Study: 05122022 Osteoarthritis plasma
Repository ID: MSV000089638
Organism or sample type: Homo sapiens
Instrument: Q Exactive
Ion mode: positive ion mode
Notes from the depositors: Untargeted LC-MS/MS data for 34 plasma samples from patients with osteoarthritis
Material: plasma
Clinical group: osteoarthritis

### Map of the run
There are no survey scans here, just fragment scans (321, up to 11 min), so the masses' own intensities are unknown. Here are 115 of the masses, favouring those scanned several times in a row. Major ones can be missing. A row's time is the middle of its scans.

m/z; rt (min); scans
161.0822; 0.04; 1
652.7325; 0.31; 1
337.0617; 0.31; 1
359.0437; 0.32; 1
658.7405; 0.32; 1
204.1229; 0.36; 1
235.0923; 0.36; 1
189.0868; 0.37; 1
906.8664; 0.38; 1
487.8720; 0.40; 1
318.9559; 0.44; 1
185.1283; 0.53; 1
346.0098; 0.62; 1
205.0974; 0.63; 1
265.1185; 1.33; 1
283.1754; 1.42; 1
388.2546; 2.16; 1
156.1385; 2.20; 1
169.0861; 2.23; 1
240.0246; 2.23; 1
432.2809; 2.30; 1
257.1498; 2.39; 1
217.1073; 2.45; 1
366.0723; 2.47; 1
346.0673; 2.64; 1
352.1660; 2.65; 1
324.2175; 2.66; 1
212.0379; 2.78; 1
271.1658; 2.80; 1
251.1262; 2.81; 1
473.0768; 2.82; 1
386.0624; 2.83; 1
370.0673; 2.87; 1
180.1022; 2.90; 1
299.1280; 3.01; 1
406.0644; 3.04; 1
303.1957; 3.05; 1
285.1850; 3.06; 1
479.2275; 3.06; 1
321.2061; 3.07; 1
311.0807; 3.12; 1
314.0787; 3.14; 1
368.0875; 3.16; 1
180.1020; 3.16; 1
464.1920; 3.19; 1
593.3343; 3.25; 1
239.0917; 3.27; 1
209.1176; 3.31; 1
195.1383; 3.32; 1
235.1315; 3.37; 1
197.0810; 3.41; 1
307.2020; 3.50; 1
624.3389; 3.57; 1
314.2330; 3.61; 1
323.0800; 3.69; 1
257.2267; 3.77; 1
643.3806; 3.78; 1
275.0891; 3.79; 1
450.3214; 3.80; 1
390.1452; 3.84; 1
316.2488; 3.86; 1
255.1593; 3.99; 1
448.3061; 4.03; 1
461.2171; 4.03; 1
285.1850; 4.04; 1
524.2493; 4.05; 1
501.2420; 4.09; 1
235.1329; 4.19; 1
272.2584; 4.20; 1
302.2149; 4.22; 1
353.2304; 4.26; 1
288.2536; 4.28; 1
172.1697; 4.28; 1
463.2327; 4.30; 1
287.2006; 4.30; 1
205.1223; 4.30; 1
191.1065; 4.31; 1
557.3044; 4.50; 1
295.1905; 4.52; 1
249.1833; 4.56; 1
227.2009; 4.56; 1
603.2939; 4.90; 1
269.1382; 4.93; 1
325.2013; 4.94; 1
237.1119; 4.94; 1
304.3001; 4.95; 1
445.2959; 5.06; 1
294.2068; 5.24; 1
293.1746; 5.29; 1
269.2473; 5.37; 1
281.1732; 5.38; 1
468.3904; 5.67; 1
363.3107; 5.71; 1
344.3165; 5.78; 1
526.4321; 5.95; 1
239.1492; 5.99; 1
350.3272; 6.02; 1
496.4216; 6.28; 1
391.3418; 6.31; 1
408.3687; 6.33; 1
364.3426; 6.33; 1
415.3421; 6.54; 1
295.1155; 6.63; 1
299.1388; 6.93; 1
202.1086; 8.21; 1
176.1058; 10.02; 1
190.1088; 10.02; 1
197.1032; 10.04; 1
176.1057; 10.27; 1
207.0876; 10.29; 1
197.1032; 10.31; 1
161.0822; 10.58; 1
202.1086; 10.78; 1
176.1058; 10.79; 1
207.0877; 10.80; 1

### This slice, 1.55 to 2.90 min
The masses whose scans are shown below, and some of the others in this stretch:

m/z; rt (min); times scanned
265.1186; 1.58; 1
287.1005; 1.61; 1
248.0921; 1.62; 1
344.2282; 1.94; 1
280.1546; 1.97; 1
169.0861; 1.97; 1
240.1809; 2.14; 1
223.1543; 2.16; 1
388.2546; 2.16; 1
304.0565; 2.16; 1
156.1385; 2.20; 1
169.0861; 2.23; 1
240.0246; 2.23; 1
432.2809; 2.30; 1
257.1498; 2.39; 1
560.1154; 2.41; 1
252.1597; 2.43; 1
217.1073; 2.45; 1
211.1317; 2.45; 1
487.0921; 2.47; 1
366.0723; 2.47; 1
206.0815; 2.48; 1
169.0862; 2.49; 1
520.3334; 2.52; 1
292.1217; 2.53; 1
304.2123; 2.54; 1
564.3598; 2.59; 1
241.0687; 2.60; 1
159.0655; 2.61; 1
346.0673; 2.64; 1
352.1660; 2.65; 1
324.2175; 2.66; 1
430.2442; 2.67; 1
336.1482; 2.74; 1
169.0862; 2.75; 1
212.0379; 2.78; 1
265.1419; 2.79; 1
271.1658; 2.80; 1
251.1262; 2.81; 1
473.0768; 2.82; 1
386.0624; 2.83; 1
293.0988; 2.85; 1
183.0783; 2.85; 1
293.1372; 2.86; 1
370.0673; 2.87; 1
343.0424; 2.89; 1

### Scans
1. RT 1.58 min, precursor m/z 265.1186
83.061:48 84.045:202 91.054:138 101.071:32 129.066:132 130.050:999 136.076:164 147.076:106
Level 2: Phenylacetylglutamine | C13H16N2O4 | [M+H]+ | N=C(O)CCC(N=C(O)Cc1ccccc1)C(=O)O.
Fragment ions:
  83.061 C4H7N2+
  84.045 C4H6NO+
  91.054 C7H7+ benzyl/tropylium
  101.071 C4H9N2O+
  129.066 C5H9N2O2+
  130.050 C5H8NO3+ from *C(CCC(=N)O)C(=O)O
  136.076 C8H10NO+ from *N=C(O)Cc1ccccc1
  147.076 C5H11N2O3+

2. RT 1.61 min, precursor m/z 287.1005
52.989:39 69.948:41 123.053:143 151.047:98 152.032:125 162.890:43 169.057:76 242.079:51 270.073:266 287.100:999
Elutes with scan 1, and the two masses fit one molecule, C13H16N2O4, as [M+H]+ there and [M+Na]+ here. Putatively Phenylacetylglutamine (C13H16N2O4, [M+Na]+): C(=O)(O)C(CCC(=N)O)N=C(O)Cc1ccccc1.
Fragment ions:
  123.053 C4H8N2NaO+
  151.047 C5H8N2NaO2+
  152.032 C5H7NNaO3+
  270.073 C13H13NNaO4+
  287.100 C13H16N2NaO4+ (precursor)

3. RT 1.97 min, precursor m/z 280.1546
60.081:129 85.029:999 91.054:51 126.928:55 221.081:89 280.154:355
Composition C15H22NO4+; not identified further.
Fragment ions:
  60.081 C3H10N+
  85.029 C4H5O2+
  91.054 C7H7+
  221.081 C12H13O4+
  280.154 C15H22NO4+ (precursor)

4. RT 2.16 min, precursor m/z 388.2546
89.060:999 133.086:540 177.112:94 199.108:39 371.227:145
Octaethylene glycol, OCCOCCOCCOCCOCCOCCOCCOCCO; C16H34O9, [M+NH4]+. No standard was run.
Fragment ions:
  89.060 C4H9O2+ from *CCOCCO
  133.086 C6H13O3+ from *CCOCCOCCO
  177.112 C8H17O4+ from *CCOCCOCCOCCO
  371.227 C16H35O9+
Structure candidates for C16H34O9 [M+NH4]+, most likely first:
  Octaethylene glycol, OCCOCCOCCOCCOCCOCCOCCOCCO 92%
  not listed 8%

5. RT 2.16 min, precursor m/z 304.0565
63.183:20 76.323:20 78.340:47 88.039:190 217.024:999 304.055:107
Best ion formula, uncertain: C13H10N3O6+.

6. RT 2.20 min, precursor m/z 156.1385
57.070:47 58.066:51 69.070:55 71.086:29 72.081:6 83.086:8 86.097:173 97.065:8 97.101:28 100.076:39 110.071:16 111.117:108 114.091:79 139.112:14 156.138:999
Composition C9H18NO+; not identified further.
Fragment ions:
  57.070 C4H9+
  58.066 C3H8N+
  69.070 C5H9+
  71.086 C5H11+
  83.086 C6H11+
  86.097 C5H12N+
  97.065 C6H9O+
  97.101 C7H13+
  100.076 C5H10NO+
  111.117 C8H15+
  114.091 C6H12NO+
  139.112 C9H15O+
  156.138 C9H18NO+ (precursor)

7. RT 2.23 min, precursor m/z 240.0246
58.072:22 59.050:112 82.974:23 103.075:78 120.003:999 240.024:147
Small ions: 103.075 C5H11O2+. Ranked ion formulas (unconfirmed): C11H11ClNOS+, score 0.46.

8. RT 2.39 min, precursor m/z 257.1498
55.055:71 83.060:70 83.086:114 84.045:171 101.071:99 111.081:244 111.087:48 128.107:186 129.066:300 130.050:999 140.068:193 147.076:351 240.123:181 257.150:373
C12H21N2O4+; most likely C12H20N2O4 as [M+H]+. No structure assigned.
Fragment ions:
  55.055 C4H7+
  83.060 C4H7N2+
  83.086 C6H11+
  84.045 C4H6NO+
  101.071 C4H9N2O+
  111.081 C7H11O+
  128.107 C7H14NO+
  129.066 C5H9N2O2+
  130.050 C5H8NO3+
  147.076 C5H11N2O3+
  240.123 C12H18NO4+
  257.150 C12H21N2O4+ (precursor)
Structure candidates for C12H20N2O4 [M+H]+, most likely first:
  N(2)-[(2E)-3-methylhex-2-enoyl]-glutamine, CCCC(C)=CC(=O)NC(CCC(N)=O)C(=O)O 17%
  5-amino-2-(hept-2-enoylamino)-5-oxopentanoic acid, CCCCC=CC(=O)NC(CCC(N)=O)C(=O)O (in silico) 6%
  not listed 77%

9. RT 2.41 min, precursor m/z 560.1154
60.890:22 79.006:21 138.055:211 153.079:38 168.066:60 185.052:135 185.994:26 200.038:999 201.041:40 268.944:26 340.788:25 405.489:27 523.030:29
Best ion formula, uncertain: C22H24F2N3O10S+.
Fragment ions:
  138.055 C7H8NO2+
  185.052 C8H7F2N2O+
  200.038 C8H10NO3S+

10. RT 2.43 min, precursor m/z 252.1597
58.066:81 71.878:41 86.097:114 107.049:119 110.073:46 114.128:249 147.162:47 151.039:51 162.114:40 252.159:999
C14H22NO3+; most likely C14H21NO3 as [M+H]+. No structure assigned.
Fragment ions:
  58.066 C3H8N+
  86.097 C5H12N+
  107.049 C7H7O+
  114.128 C7H16N+
  151.039 C8H7O3+
  252.159 C14H22NO3+ (precursor)
Structure candidates for C14H21NO3 [M+H]+, most likely first:
  4-[3-(diethylamino)propoxy]benzoic acid, CCN(CC)CCCOc1ccc(C(=O)O)cc1 16%
  4-[3-(butylamino)propoxy]benzoic acid, CCCCNCCCOc1ccc(C(=O)O)cc1 4%
  not listed 80%

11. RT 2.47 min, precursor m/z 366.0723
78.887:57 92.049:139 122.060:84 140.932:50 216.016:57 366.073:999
Composition C16H14F2N3O3S+; not identified further. Likely class: Benzimidazoles.
Fragment ions:
  92.049 C6H6N+
  122.060 C7H8NO+
  366.073 C16H14F2N3O3S+ (precursor)

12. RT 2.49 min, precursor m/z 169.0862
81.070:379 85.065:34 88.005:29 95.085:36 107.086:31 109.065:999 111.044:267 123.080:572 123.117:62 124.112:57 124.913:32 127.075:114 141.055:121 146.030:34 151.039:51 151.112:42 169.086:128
Composition C9H13O3+; not identified further.
Fragment ions:
  81.070 C6H9+
  109.065 C7H9O+
  111.044 C6H7O2+
  123.080 C8H11O+
  127.075 C7H11O2+
  141.055 C7H9O3+
  169.086 C9H13O3+ (precursor)

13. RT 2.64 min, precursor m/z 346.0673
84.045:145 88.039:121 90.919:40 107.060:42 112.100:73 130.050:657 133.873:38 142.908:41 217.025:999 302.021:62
Losses from the precursor: C5H7NO3 to 217.025. Ranked ion formulas (unconfirmed): C15H12N3O7+, score 0.87. If C15H12N3O7+: peaks explained: 107.060 C6H7N2+, 88.039 C3H6NO2+, 84.045 C4H6NO+.

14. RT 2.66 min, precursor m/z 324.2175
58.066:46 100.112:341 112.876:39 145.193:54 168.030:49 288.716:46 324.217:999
Best ion formula, uncertain: C18H30NO4+.
Fragment ions:
  58.066 C3H8N+
  100.112 C6H14N+
  168.030 C7H6NO4+
  324.217 C18H30NO4+ (precursor)
Structure candidates for C18H29NO4 [M+H]+, most likely first:
  2-(butylamino)ethyl 2-butoxy-3-methoxybenzoate, CCCCNCCOC(=O)c1cccc(OC)c1OCCCC 8%
  CC(C)NCCCOc1ccc(C(=O)OCCOC(C)C)cc1 (in silico) 6%
  2-(diethylamino)ethyl 2-butoxy-3-methoxybenzoate, CCCCOc1c(OC)cccc1C(=O)OCCN(CC)CC 5%
  not listed 81%

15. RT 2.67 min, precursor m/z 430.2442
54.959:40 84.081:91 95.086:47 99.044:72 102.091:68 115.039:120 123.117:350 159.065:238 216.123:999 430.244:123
Composition C21H36NO8+; not identified further.
Fragment ions:
  84.081 C5H10N+
  95.086 C7H11+
  99.044 C5H7O2+
  102.091 C5H12NO+
  115.039 C5H7O3+
  123.117 C9H15+
  159.065 C7H11O4+
  216.123 C10H18NO4+
  430.244 C21H36NO8+ (precursor)

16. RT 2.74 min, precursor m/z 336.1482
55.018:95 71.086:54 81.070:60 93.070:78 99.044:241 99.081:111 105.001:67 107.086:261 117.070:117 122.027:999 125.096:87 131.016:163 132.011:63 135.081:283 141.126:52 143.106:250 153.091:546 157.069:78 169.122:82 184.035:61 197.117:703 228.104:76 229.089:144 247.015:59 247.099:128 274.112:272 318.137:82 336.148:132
C14H26NO6S+; most likely C14H25NO6S as [M+H]+. No structure assigned.
Fragment ions:
  55.018 C3H3O+
  71.086 C5H11+
  81.070 C6H9+
  93.070 C7H9+
  99.044 C5H7O2+
  99.081 C6H11O+
  105.001 C3H5O2S+
  107.086 C8H11+
  117.070 C9H9+
  122.027 C3H8NO2S+
  125.096 C8H13O+
  131.016 C5H7O2S+
  132.011 C4H6NO2S+
  135.081 C9H11O+
  143.106 C8H15O2+
  153.091 C9H13O2+
  157.069 C8H13OS+
  169.122 C10H17O2+
  197.117 C11H17O3+
  229.089 C11H17O3S+
  274.112 C12H20NO4S+
  318.137 C14H24NO5S+
  336.148 C14H26NO6S+ (precursor)

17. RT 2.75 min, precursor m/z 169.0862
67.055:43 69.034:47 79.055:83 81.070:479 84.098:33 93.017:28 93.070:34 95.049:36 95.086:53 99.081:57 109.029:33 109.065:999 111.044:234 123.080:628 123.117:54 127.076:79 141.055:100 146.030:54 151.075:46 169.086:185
C9H13O3+; most likely C9H12O3 as [M+H]+. No structure assigned.
Fragment ions:
  67.055 C5H7+
  69.034 C4H5O+
  79.055 C6H7+
  81.070 C6H9+
  95.086 C7H11+
  99.081 C6H11O+
  109.065 C7H9O+
  111.044 C6H7O2+
  123.080 C8H11O+
  127.076 C7H11O2+
  141.055 C7H9O3+
  151.075 C9H11O2+
  169.086 C9H13O3+ (precursor)
Structure candidates for C9H12O3 [M+H]+, most likely first:
  3-methyl-2-(3-oxobutyl)-2H-furan-5-one, CC(=O)CCC1OC(=O)C=C1C 24%
  CC(=O)CCC1=C(C)COC1=O (in silico) 8%
  3,5-dimethyl-5-(2-oxopropyl)furan-2-one, CC(=O)CC1(C)C=C(C)C(=O)O1 5%
  2-(3-oxobutyl)cyclopentane-1,3-dione, CC(=O)CCC1C(=O)CCC1=O 3%
  not listed 60%

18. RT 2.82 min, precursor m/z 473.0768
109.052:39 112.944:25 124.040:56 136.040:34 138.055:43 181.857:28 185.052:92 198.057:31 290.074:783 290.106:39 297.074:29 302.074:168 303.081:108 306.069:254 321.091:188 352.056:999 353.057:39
Small ions: 124.040 C6H6NO2+. Ranked ion formulas (unconfirmed): C23H16F3N2O4S+, score 0.40.

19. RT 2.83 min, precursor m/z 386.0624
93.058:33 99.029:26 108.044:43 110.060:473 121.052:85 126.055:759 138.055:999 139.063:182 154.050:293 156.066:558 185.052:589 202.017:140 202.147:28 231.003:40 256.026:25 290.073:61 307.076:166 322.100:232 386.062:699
C15H14F2N3O5S+; most likely C15H13F2N3O5S as [M+H]+. No structure assigned. Likely class: Benzimidazoles.
Fragment ions:
  108.044 C6H6NO+
  110.060 C6H8NO+
  126.055 C6H8NO2+
  138.055 C7H8NO2+
  139.063 C7H9NO2+•
  185.052 C8H7F2N2O+
  202.017 C7H8NO4S+
  290.073 C14H10F2N3O2+
  307.076 C14H11F2N3O3+•
  322.100 C15H14F2N3O3+
  386.062 C15H14F2N3O5S+ (precursor)
Structure candidates for C15H13F2N3O5S [M+H]+, most likely first:
  COc1c(CS(=O)(=O)c2nc3ccc(OC(F)F)cc3[nH]2)[nH]ccc1=O (in silico) 18%
  not listed 82%

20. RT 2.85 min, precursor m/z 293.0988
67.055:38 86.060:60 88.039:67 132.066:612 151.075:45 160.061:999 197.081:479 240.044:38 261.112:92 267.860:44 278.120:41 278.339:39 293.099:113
Tentatively EDTA, O=C(O)CN(CCN(CC(=O)O)CC(=O)O)CC(=O)O or a related isomer (C10H16N2O8, [M+H]+). Likely class: Carboxylic acids and derivatives.
Fragment ions:
  86.060 C4H8NO+
  88.039 C3H6NO2+
  132.066 C5H10NO3+
  151.075 C9H11O2+
  160.061 C6H10NO4+
  293.099 C10H17N2O8+ (precursor)
Structure candidates for C10H16N2O8 [M+H]+, most likely first:
  EDTA, O=C(O)CN(CCN(CC(=O)O)CC(=O)O)CC(=O)O 43%
  O=CC(O)N(CCN(CC(=O)O)CC(=O)O)CC(=O)O 4%
  CN(CCN(C)C(C(=O)O)C(=O)O)C(C(=O)O)C(=O)O 4%
  C=COON(CCN(CC(=O)O)CC(=O)O)OOC=C 4%
  not listed 45%

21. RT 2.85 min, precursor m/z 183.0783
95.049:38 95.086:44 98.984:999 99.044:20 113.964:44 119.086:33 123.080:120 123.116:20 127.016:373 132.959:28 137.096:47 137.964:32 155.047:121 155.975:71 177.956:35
Tentatively Triethyl phosphate, CCOP(=O)(OCC)OCC or a related isomer (C6H15O4P, [M+H]+). A better scan would help confirm this.
Fragment ions:
  98.984 H4O4P+
  127.016 C2H8O4P+
  155.047 C4H12O4P+
Structure candidates for C6H15O4P [M+H]+, most likely first:
  Triethyl phosphate, CCOP(=O)(OCC)OCC 45%
  not listed 55%

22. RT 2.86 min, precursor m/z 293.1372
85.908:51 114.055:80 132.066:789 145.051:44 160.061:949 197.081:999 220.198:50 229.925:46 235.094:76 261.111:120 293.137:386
Losses from the precursor: CH4O to 261.111. Small ions: 132.066 C5H10NO3+, 114.055 C5H8NO2+.

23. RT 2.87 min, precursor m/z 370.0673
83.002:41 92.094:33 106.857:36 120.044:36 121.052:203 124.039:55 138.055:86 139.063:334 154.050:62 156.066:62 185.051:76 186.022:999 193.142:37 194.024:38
[M+H]+ of C15H13F2N3O4S; best candidate, uncertain: COc1c(CS(=O)c2nc3ccc(OC(F)F)cc3[nH]2)[nH]ccc1=O.
Fragment ions:
  121.052 C7H7NO+•
  124.039 C6H6NO2+
  138.055 C7H8NO2+
  139.063 C7H9NO2+•
  185.051 C11H6FN2+
  186.022 C7H8NO3S+
Structure candidates for C15H13F2N3O4S [M+H]+, most likely first:
  COc1c(CS(=O)c2nc3ccc(OC(F)F)cc3[nH]2)[nH]ccc1=O 61%
  COc1ccnc(CS(=O)c2nc3ccc(OC(F)F)cc3[nH]2)c1O (in silico) 4%
  not listed 35%

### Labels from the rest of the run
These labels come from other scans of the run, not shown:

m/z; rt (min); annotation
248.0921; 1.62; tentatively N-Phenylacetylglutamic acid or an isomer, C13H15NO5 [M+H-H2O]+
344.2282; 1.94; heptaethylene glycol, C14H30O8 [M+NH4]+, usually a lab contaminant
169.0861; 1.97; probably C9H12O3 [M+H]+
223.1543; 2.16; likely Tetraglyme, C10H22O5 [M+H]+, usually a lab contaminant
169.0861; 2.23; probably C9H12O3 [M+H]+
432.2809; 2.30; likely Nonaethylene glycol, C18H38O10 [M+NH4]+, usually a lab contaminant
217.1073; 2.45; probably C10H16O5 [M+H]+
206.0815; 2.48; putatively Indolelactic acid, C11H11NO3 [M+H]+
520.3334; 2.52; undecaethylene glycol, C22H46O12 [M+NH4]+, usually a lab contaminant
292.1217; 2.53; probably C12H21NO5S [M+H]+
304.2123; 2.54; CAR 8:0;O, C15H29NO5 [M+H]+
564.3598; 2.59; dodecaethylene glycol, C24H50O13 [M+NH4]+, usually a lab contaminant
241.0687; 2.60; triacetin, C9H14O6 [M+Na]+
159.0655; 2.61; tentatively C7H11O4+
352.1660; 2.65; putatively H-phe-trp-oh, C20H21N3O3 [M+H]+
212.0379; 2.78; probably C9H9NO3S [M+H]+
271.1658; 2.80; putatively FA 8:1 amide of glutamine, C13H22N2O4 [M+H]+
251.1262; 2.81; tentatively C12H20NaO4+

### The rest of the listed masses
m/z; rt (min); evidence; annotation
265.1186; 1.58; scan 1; putatively Phenylacetylglutamine, C13H16N2O4 [M+H]+
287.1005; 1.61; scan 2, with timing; probably [M+Na]+ of the molecule that gives 265.1186 (putatively Phenylacetylglutamine)
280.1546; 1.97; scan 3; C15H22NO4+
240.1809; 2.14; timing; probably [M+NH4]+ of the molecule that gives 223.1543 (likely Tetraglyme), usually a lab contaminant
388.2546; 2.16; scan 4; Octaethylene glycol, C16H34O9 [M+NH4]+, usually a lab contaminant
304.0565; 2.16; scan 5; tentatively C13H10N3O6+
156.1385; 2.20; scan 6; C9H18NO+
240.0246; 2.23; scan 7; unknown
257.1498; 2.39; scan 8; probably C12H20N2O4 [M+H]+
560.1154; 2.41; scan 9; tentatively C22H24F2N3O10S+
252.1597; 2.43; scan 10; probably C14H21NO3 [M+H]+
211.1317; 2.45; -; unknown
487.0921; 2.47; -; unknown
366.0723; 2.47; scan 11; C16H14F2N3O3S+
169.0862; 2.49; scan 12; C9H13O3+
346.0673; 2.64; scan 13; unknown
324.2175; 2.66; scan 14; tentatively C18H30NO4+
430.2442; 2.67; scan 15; C21H36NO8+
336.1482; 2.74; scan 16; probably C14H25NO6S [M+H]+
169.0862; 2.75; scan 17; probably C9H12O3 [M+H]+
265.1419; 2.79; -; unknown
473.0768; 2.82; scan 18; unknown
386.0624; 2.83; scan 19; probably C15H13F2N3O5S [M+H]+
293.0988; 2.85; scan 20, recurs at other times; tentatively EDTA or an isomer, C10H16N2O8 [M+H]+, usually a lab contaminant (perhaps background, or a peak's tail)
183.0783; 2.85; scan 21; tentatively Triethyl phosphate or an isomer, C6H15O4P [M+H]+, usually a lab contaminant
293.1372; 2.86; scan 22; unknown
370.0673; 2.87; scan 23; tentatively COc1c(CS(=O)c2nc3ccc(OC(F)F)cc3[nH]2)[nH]ccc1=O, C15H13F2N3O4S [M+H]+
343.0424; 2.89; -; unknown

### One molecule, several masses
- At 1.58 min, 2 masses probably come from one molecule, putatively Phenylacetylglutamine (C13H16N2O4): 265.1186 [M+H]+ and 287.1005 [M+Na]+.
- At 2.16 min, 2 masses probably come from one molecule, likely Tetraglyme (C10H22O5), usually a lab contaminant: 223.1543 [M+H]+ and 240.1809 [M+NH4]+.